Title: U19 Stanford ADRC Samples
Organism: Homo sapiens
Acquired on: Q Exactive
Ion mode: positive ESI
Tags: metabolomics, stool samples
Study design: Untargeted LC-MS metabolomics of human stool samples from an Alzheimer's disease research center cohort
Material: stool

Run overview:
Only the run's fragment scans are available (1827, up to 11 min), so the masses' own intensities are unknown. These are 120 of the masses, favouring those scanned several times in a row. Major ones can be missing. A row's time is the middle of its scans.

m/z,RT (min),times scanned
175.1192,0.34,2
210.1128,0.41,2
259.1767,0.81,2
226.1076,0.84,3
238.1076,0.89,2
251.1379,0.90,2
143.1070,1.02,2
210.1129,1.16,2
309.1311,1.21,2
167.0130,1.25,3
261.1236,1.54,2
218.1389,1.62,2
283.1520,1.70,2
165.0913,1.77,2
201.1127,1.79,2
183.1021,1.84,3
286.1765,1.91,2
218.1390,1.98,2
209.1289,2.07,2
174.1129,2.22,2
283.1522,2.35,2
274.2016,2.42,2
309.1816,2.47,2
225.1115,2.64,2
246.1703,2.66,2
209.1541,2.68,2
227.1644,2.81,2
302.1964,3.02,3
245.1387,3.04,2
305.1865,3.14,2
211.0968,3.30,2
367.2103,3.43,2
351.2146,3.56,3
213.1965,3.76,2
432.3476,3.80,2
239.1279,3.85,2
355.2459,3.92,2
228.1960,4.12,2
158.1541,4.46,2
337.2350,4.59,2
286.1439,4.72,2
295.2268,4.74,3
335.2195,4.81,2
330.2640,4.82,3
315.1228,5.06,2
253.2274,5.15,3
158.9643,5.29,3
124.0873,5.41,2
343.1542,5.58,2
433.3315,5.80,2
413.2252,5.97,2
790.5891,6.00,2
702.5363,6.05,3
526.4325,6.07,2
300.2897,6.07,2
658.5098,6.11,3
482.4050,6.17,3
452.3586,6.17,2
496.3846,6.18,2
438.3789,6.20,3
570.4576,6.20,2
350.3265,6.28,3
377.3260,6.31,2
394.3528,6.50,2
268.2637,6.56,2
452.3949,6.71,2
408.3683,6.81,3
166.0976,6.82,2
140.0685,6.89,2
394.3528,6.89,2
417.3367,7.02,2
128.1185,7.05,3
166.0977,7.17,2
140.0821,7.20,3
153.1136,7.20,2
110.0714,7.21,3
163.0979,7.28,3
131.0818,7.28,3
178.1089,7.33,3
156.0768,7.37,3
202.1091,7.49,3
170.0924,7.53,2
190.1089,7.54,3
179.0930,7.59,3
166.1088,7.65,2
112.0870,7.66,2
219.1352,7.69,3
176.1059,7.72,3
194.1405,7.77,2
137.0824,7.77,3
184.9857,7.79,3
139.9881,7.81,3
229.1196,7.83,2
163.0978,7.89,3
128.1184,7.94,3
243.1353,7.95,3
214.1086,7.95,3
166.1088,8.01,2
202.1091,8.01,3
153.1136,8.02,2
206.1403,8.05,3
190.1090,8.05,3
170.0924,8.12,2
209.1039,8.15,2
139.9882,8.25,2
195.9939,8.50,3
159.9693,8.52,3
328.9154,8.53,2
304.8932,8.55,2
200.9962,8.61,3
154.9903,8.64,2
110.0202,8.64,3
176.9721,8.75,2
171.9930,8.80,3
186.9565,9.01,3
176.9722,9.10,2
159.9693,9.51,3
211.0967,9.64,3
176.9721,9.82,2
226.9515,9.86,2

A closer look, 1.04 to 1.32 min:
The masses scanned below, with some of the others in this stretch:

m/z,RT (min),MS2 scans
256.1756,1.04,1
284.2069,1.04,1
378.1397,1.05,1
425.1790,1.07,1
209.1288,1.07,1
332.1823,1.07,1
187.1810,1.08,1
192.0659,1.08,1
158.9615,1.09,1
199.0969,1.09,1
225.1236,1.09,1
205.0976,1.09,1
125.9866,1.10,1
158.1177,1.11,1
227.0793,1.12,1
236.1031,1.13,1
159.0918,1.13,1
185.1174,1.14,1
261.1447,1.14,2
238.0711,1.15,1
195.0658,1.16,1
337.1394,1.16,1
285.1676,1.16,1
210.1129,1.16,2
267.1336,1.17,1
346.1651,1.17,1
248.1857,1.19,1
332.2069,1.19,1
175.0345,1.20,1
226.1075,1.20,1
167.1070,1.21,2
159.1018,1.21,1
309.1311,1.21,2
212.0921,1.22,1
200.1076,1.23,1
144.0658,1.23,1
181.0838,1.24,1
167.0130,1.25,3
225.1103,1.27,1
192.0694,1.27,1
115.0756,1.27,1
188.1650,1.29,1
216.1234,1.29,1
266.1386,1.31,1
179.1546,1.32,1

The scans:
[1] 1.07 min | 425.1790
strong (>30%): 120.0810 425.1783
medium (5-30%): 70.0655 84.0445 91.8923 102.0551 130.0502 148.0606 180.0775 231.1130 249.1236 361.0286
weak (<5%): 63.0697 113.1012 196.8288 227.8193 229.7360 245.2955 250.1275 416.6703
Small ions: 130.0502 C5H8NO3+, 120.0810 C8H10N+, 102.0551 C4H8NO2+, 84.0445 C4H6NO+, 70.0655 C4H8N+. Formula: undetermined. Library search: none.

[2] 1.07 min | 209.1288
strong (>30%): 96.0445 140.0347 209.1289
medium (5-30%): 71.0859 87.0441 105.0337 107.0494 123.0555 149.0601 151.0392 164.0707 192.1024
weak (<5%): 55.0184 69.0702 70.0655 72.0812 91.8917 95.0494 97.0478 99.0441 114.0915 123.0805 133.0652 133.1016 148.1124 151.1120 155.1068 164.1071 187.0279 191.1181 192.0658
Best ion formula, uncertain: C11H17N2O2+. Confidence 0.79.
Peak formulas, by exact mass: 209.1289 = C11H17N2O2+ precursor; 192.1024 = C11H14NO2+ (loss of NH3); 164.1071 = C10H14NO+ (loss of CH3NO); 164.0707 = C9H10NO2+ (loss of C2H7N); 155.1068 = C9H15O2+ (loss of C2H2N2); 149.0601 = C9H9O2+ (loss of C2H8N2); 148.1124 = C10H14N+ (loss of CH3NO2); 123.0555 = C6H7N2O+ (loss of C5H10O); 114.0915 = C6H12NO+ (loss of C5H5NO); 107.0494 = C7H7O+; 105.0337 = C7H5O+; 96.0445 = C5H6NO+; 95.0494 = C6H7O+; 87.0441 = C4H7O2+; 72.0812 = C4H10N+; 71.0859 = C5H11+; 70.0655 = C4H8N+; 55.0184 = C3H3O+

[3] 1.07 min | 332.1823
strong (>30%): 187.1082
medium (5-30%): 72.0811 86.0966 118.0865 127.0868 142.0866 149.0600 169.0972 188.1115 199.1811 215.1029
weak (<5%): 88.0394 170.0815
[M+H]+ of C14H25N3O6; a weak lead is Asp-Val-Val, CC(C)C(NC(=O)C(NC(=O)C(N)CC(=O)O)C(C)C)C(=O)O or something close to it. Confidence 0.63. Likely class: Polypeptides.
Peak formulas, by exact mass: 215.1029 = C9H15N2O4+; 199.1811 = C11H23N2O+; 187.1082 = C8H15N2O3+; 169.0972 = C8H13N2O2+; 149.0600 = C9H9O2+; 142.0866 = C7H12NO2+; 127.0868 = C6H11N2O+; 118.0865 = C5H12NO2+; 86.0966 = C5H12N+; 72.0811 = C4H10N+

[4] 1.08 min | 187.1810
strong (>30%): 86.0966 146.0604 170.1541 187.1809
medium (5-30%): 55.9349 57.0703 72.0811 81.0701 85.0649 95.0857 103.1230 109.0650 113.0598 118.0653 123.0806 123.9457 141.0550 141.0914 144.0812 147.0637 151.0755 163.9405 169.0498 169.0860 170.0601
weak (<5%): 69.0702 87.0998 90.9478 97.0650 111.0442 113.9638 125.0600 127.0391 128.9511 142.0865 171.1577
C10H23N2O+; most likely C10H22N2O as [M+H]+. No structure assigned.

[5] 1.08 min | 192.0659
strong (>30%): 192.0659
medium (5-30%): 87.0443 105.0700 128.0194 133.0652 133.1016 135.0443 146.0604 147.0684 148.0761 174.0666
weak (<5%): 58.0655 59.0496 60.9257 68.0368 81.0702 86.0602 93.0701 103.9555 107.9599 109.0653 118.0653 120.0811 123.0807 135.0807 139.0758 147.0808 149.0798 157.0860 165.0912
C10H10NO3+; most likely C10H9NO3 as [M+H]+. No structure assigned. Confidence 0.76.
Peak formulas, by exact mass: 192.0659 = C10H10NO3+ precursor; 148.0761 = C9H10NO+ (loss of CO2); 147.0684 = C9H9NO+•; 146.0604 = C9H8NO+ (loss of CH2O2); 135.0443 = C8H7O2+ (loss of C2H3NO); 133.0652 = C9H9O+ (loss of CHNO2); 120.0811 = C8H10N+ (loss of C2O3); 118.0653 = C8H8N+ (loss of C2H2O3); 109.0653 = C7H9O+ (loss of C3HNO2); 105.0700 = C8H9+ (loss of C2HNO3); 93.0701 = C7H9+ (loss of C3HNO3); 87.0443 = C4H7O2+

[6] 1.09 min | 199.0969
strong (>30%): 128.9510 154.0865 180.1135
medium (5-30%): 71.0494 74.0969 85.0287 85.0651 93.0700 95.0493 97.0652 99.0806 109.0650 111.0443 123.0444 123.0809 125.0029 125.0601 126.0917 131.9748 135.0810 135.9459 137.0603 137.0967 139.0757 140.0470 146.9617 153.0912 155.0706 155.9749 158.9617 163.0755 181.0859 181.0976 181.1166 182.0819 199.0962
C10H15O4+; most likely C10H14O4 as [M+H]+. No structure assigned. Some main peaks are unassigned, so the spectrum may be mixed.

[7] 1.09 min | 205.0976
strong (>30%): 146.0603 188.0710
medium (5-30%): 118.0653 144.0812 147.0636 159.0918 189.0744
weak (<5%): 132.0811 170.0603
[M+H]+, C11H12N2O2, O=C(O)C(N)Cc1c[nH]c2ccccc12, Tryptophan [level 2] Could also be O=C(O)CNCc1c[nH]c2ccccc12.
Peak formulas, by exact mass: 188.0710 = C11H10NO2+ (loss of NH3); 170.0603 = C11H8NO+ (loss of H2O + NH3); 159.0918 = C10H11N2+ (loss of CH2O2); 146.0603 = C9H8NO+ (loss of C2H5NO); 144.0812 = C10H10N+ (loss of CH3NO2); 132.0811 = C9H10N+ (loss of C2H3NO2); 118.0653 = C8H8N+ (loss of C3H5NO2)

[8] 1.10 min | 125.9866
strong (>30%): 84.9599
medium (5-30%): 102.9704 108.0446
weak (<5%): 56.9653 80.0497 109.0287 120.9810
Reads as calcium adduct ion (CaC3H4NO2+). Confidence 0.65.

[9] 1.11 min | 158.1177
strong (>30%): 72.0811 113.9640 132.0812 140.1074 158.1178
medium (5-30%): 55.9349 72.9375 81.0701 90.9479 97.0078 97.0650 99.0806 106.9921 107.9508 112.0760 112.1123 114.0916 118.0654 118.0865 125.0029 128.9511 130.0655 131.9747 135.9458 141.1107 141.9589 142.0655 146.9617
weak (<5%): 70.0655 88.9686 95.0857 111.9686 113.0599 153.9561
The ion is C8H16NO2+.

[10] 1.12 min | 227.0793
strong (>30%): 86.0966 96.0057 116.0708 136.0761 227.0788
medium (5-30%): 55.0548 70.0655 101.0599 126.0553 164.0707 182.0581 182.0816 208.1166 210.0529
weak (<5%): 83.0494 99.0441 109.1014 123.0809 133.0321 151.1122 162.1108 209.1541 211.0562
Comes out with scan 7, and together they fit one molecule, C11H12N2O2, as [M+H]+ there and [M+Na]+ here. Tentatively Tryptophan, NC(Cc1c[nH]c2ccccc12)C(=O)O (C11H12N2O2, [M+Na]+). Confidence 0.55.
Chance of each structure for C11H12N2O2 [M+Na]+: Tryptophan, NC(Cc1c[nH]c2ccccc12)C(=O)O 55%; not listed 45%
Peak formulas, by exact mass: 227.0788 = C11H12N2NaO2+ precursor; 210.0529 = C11H9NNaO2+ (loss of NH3); 182.0816 = C10H11N2Na+•; 182.0581 = C10H9NNaO+ (loss of CH3NO); 164.0707 = C9H10NO2+ (loss of C2H2NNa); 136.0761 = C8H10NO+ (loss of C3H2NNaO); 126.0553 = C6H8NO2+; 116.0708 = C5H10NO2+; 101.0599 = C5H9O2+; 96.0057 = C2H3NNaO2+; 70.0655 = C4H8N+; 55.0548 = C4H7+

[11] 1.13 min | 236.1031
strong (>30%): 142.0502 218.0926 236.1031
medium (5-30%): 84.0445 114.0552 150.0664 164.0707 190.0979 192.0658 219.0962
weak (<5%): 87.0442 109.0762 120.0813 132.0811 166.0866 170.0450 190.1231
C11H14N3O3+; most likely C11H13N3O3 as [M+H]+. No structure assigned. Confidence 0.74.
Chance of each structure for C11H13N3O3 [M+H]+: 4-[(2-oxo-1,3-dihydrobenzimidazol-5-yl)amino]butanoic acid, O=C(O)CCCNc1ccc2[nH]c(=O)[nH]c2c1 17%; not listed 83%
Peak formulas, by exact mass: 236.1031 = C11H14N3O3+ precursor; 218.0926 = C11H12N3O2+ (loss of H2O); 192.0658 = C10H10NO3+ (loss of CH4N2); 190.0979 = C10H12N3O+ (loss of CH2O2); 164.0707 = C9H10NO2+ (loss of C2H4N2O); 150.0664 = C7H8N3O+ (loss of C4H6O2); 142.0502 = C6H8NO3+ (loss of C5H6N2); 132.0811 = C9H10N+; 114.0552 = C5H8NO2+; 87.0442 = C4H7O2+; 84.0445 = C4H6NO+

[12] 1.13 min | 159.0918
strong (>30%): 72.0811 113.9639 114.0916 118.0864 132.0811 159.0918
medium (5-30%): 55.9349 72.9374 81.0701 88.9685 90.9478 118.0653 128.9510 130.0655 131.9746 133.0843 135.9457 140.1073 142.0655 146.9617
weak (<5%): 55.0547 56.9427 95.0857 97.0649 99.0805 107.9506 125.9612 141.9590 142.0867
Best ion formula, uncertain: C10H11N2+. Some main peaks are unassigned, so the spectrum may be mixed.

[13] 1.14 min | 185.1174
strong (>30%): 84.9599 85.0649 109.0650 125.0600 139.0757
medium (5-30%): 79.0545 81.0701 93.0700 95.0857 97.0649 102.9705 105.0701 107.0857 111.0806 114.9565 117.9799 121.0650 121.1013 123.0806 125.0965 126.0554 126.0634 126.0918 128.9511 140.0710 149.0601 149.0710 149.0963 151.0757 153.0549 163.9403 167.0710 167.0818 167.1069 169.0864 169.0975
C10H17O3+; most likely C10H16O3 as [M+H]+. No structure assigned. Confidence 0.84.
Peak formulas, by exact mass: 169.0864 = C9H13O3+ (loss of CH4); 167.1069 = C10H15O2+ (loss of H2O); 151.0757 = C9H11O2+; 149.0963 = C10H13O+ (loss of 2 H2O); 139.0757 = C8H11O2+ (loss of C2H6O); 125.0965 = C8H13O+ (loss of C2H4O2); 125.0600 = C7H9O2+ (loss of C3H8O); 123.0806 = C8H11O+ (loss of C2H6O2); 121.1013 = C9H13+ (loss of CH2O2 + H2O); 121.0650 = C8H9O+; 111.0806 = C7H11O+ (loss of C3H6O2); 109.0650 = C7H9O+ (loss of C3H8O2); 107.0857 = C8H11+ (loss of C2H6O3); 105.0701 = C8H9+; 97.0649 = C6H9O+ (loss of C4H8O2); 95.0857 = C7H11+ (loss of C3H6O3); 93.0700 = C7H9+ (loss of C3H8O3); 85.0649 = C5H9O+; 81.0701 = C6H9+; 79.0545 = C6H7+

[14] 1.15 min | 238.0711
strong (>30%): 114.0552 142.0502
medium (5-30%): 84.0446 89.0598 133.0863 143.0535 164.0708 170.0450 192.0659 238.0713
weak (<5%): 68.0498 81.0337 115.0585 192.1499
Tentatively O=C(CN1C(=O)CCC1C(=O)O)c1ccco1 (C11H11NO5, [M+H]+). Confidence 0.69. Likely class: Carboxylic acids and derivatives.
Chance of each structure for C11H11NO5 [M+H]+: O=C(CN1C(=O)CCC1C(=O)O)c1ccco1 69%; not listed 31%
Peak formulas, by exact mass: 238.0713 = C11H12NO5+ precursor; 192.0659 = C10H10NO3+ (loss of CH2O2); 170.0450 = C7H8NO4+ (loss of C4H4O); 164.0708 = C9H10NO2+ (loss of C2H2O3); 142.0502 = C6H8NO3+ (loss of C5H4O2); 114.0552 = C5H8NO2+; 84.0446 = C4H6NO+; 68.0498 = C4H6N+

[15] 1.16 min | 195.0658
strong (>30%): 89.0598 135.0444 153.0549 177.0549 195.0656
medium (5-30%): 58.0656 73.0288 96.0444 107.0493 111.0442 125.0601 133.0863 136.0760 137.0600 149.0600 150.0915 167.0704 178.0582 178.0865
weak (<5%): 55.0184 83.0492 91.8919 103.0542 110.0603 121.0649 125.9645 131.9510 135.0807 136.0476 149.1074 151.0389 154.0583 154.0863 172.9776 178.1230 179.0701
C10H11O4+; most likely C10H10O4 as [M+H]+. No structure assigned. Confidence 0.95.
Peak formulas, by exact mass: 195.0656 = C10H11O4+ precursor; 177.0549 = C10H9O3+ (loss of H2O); 167.0704 = C9H11O3+ (loss of CO); 153.0549 = C8H9O3+ (loss of C2H2O); 151.0389 = C8H7O3+ (loss of C2H4O); 149.0600 = C9H9O2+ (loss of CH2O2); 137.0600 = C8H9O2+ (loss of C2H2O2); 135.0444 = C8H7O2+ (loss of C2H4O2); 125.0601 = C7H9O2+ (loss of C3H2O2); 121.0649 = C8H9O+ (loss of C2H2O3); 111.0442 = C6H7O2+ (loss of C4H4O2); 107.0493 = C7H7O+ (loss of C3H4O3); 103.0542 = C8H7+ (loss of C2H4O4); 83.0492 = C5H7O+; 73.0288 = C3H5O2+; 55.0184 = C3H3O+

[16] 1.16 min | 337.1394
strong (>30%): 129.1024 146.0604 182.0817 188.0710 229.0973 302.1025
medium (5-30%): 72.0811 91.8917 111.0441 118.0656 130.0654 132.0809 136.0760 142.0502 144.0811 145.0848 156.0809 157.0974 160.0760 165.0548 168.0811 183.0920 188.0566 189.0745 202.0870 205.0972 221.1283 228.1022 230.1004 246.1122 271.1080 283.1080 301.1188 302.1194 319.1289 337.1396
C16H21N2O6+; most likely C16H20N2O6 as [M+H]+. No structure assigned. A better scan would help confirm this. Confidence 0.86.
Peak formulas, by exact mass: 337.1396 = C16H21N2O6+ precursor; 319.1289 = C16H19N2O5+ (loss of H2O); 302.1025 = C16H16NO5+ (loss of H2O + NH3); 301.1188 = C16H17N2O4+ (loss of 2 H2O); 283.1080 = C16H15N2O3+ (loss of 3 H2O); 271.1080 = C15H15N2O3+; 246.1122 = C14H16NO3+ (loss of C2H5NO3); 229.0973 = C13H13N2O2+; 228.1022 = C14H14NO2+; 221.1283 = C12H17N2O2+; 205.0972 = C11H13N2O2+; 202.0870 = C12H12NO2+; 188.0710 = C11H10NO2+; 188.0566 = C7H10NO5+; 183.0920 = C12H11N2+; 182.0817 = C9H12NO3+; 168.0811 = C12H10N+; 165.0548 = C9H9O3+; 160.0760 = C10H10NO+; 157.0974 = C7H13N2O2+; 156.0809 = C11H10N+; 146.0604 = C9H8NO+; 144.0811 = C10H10N+; 142.0502 = C6H8NO3+; 136.0760 = C8H10NO+; 132.0809 = C9H10N+; 130.0654 = C9H8N+; 129.1024 = C6H13N2O+; 118.0656 = C8H8N+; 111.0441 = C6H7O2+; 72.0811 = C4H10N+

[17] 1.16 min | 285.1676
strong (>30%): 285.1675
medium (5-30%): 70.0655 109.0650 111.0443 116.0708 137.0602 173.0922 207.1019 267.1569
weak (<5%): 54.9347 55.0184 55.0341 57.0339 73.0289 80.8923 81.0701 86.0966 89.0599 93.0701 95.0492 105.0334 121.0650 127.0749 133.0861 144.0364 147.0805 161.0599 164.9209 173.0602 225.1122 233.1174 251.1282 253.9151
Losses from the precursor: H2O to 267.1569. Small ions: 133.0861 C6H13O3+, 93.0701 C7H9+, 89.0599 C4H9O2+, 86.0966 C5H12N+, 81.0701 C6H9+, 73.0289 C3H5O2+, 70.0655 C4H8N+, 57.0339 C3H5O+, 55.0184 C3H3O+. Formula: undetermined. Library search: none.

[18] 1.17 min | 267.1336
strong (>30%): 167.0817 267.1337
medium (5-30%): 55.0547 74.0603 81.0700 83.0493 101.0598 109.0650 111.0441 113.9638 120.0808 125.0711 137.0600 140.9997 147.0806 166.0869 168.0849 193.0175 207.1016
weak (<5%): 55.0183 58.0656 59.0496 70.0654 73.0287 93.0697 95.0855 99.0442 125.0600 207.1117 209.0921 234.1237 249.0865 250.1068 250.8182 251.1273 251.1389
Best ion formula, uncertain: C13H19N2O4+. Confidence 0.69.
Peak formulas, by exact mass: 267.1337 = C13H19N2O4+ precursor; 209.0921 = C10H13N2O3+ (loss of C3H6O); 207.1016 = C12H15O3+ (loss of CH4N2O); 167.0817 = C8H11N2O2+; 166.0869 = C9H12NO2+; 147.0806 = C10H11O+; 137.0600 = C8H9O2+; 125.0711 = C6H9N2O+; 120.0808 = C8H10N+; 111.0441 = C6H7O2+; 109.0650 = C7H9O+; 101.0598 = C5H9O2+; 99.0442 = C5H7O2+; 95.0855 = C7H11+; 83.0493 = C5H7O+; 81.0700 = C6H9+; 74.0603 = C3H8NO+; 73.0287 = C3H5O2+; 70.0654 = C4H8N+; 59.0496 = C3H7O+; 58.0656 = C3H8N+; 55.0547 = C4H7+; 55.0183 = C3H3O+

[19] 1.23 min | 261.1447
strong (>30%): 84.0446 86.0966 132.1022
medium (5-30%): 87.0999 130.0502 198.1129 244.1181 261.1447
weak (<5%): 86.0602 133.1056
C11H20N2O5, seen as [M+H]+. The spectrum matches gamma-Glutamylleucine, CC(C)CC(NC(=O)CCC(N)C(=O)O)C(=O)O (MSI level 2). Isomers are not excluded.
Peak formulas, by exact mass: 261.1447 = C11H21N2O5+ precursor; 244.1181 = C11H18NO5+ (loss of NH3); 198.1129 = C10H16NO3+ (loss of CH5NO2); 132.1022 = C6H14NO2+; 130.0502 = C5H8NO3+; 86.0966 = C5H12N+; 86.0602 = C4H8NO+; 84.0446 = C4H6NO+

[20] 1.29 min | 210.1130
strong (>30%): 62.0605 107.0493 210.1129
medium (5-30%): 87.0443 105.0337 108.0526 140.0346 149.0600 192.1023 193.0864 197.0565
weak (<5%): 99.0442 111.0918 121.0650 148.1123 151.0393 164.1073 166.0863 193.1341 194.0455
C11H16NO3+; most likely C11H15NO3 as [M+H]+. No structure assigned. Confidence 0.96.
Chance of each structure for C11H15NO3 [M+H]+: NCCOC(=O)CCc1ccccc1O 25%; N-(2-hydroxyethyl)-3-(4-hydroxyphenyl)propanamide, O=C(CCc1ccc(O)cc1)NCCO 4%; NCCOC(=O)CCc1ccc(O)cc1 (in silico) 3%; not listed 68%
Peak formulas, by exact mass: 210.1129 = C11H16NO3+ precursor; 193.0864 = C11H13O3+ (loss of NH3); 192.1023 = C11H14NO2+ (loss of H2O); 164.1073 = C10H14NO+ (loss of CH2O2); 149.0600 = C9H9O2+ (loss of C2H7NO); 148.1123 = C10H14N+ (loss of CH2O3); 140.0346 = C6H6NO3+ (loss of C5H10); 107.0493 = C7H7O+; 105.0337 = C7H5O+; 87.0443 = C4H7O2+; 62.0605 = C2H8NO+

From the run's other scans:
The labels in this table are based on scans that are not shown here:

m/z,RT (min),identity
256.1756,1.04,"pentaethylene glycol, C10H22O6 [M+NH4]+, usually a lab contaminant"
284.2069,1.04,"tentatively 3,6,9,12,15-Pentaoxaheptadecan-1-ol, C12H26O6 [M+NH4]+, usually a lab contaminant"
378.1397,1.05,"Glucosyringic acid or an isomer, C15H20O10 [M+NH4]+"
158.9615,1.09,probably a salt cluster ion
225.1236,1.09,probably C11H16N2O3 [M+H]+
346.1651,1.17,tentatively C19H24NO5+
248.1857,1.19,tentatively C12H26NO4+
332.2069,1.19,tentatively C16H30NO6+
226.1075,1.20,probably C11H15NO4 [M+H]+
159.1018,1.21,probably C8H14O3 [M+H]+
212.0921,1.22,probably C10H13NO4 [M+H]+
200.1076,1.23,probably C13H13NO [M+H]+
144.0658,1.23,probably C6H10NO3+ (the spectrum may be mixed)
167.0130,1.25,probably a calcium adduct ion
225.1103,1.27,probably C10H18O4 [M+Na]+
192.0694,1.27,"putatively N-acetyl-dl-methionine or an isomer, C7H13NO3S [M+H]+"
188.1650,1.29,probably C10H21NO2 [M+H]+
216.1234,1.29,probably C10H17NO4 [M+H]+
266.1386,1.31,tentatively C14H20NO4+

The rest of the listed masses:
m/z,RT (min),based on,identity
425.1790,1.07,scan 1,unlabelled
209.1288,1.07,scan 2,tentatively C11H17N2O2+
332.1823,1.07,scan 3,"tentatively Asp-Val-Val or an isomer, C14H25N3O6 [M+H]+"
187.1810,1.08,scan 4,probably C10H22N2O [M+H]+
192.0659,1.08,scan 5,probably C10H9NO3 [M+H]+
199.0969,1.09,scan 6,probably C10H14O4 [M+H]+ (the spectrum may be mixed)
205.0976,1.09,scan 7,"putatively Tryptophan or an isomer, C11H12N2O2 [M+H]+"
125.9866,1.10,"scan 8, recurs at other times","probably a calcium adduct ion (perhaps background, or a peak's tail)"
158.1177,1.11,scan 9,probably C8H16NO2+
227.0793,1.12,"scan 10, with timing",probably [M+Na]+ of the molecule that gives 205.0976 (putatively Tryptophan or an isomer)
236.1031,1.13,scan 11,probably C11H13N3O3 [M+H]+
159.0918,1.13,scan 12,tentatively C10H11N2+ (the spectrum may be mixed)
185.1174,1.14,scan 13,probably C10H16O3 [M+H]+
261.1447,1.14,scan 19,"putatively gamma-Glutamylleucine or an isomer, C11H20N2O5 [M+H]+"
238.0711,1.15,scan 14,"tentatively O=C(CN1C(=O)CCC1C(=O)O)c1ccco1, C11H11NO5 [M+H]+"
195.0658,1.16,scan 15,probably C10H10O4 [M+H]+
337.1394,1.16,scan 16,probably C16H20N2O6 [M+H]+
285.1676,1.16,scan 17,unlabelled
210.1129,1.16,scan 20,probably C11H15NO3 [M+H]+
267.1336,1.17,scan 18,tentatively C13H19N2O4+
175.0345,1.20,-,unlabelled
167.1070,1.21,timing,probably [M+H-H2O]+ of the molecule that gives 185.1174 (C10H16O3)
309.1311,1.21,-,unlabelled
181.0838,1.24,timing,probably [M+Na]+ of the molecule that gives 159.1018 (C8H14O3)
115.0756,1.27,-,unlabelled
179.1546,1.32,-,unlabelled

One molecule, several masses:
- At 1.09 min, 2 masses probably come from one molecule, putatively Tryptophan or an isomer (C11H12N2O2): 205.0976 [M+H]+ and 227.0793 [M+Na]+.
- At 1.14 min, 2 masses probably come from one molecule, C10H16O3: 185.1174 [M+H]+ and 167.1070 [M+H-H2O]+.
- At 1.21 min, 2 masses probably come from one molecule, C8H14O3: 159.1018 [M+H]+ and 181.0838 [M+Na]+.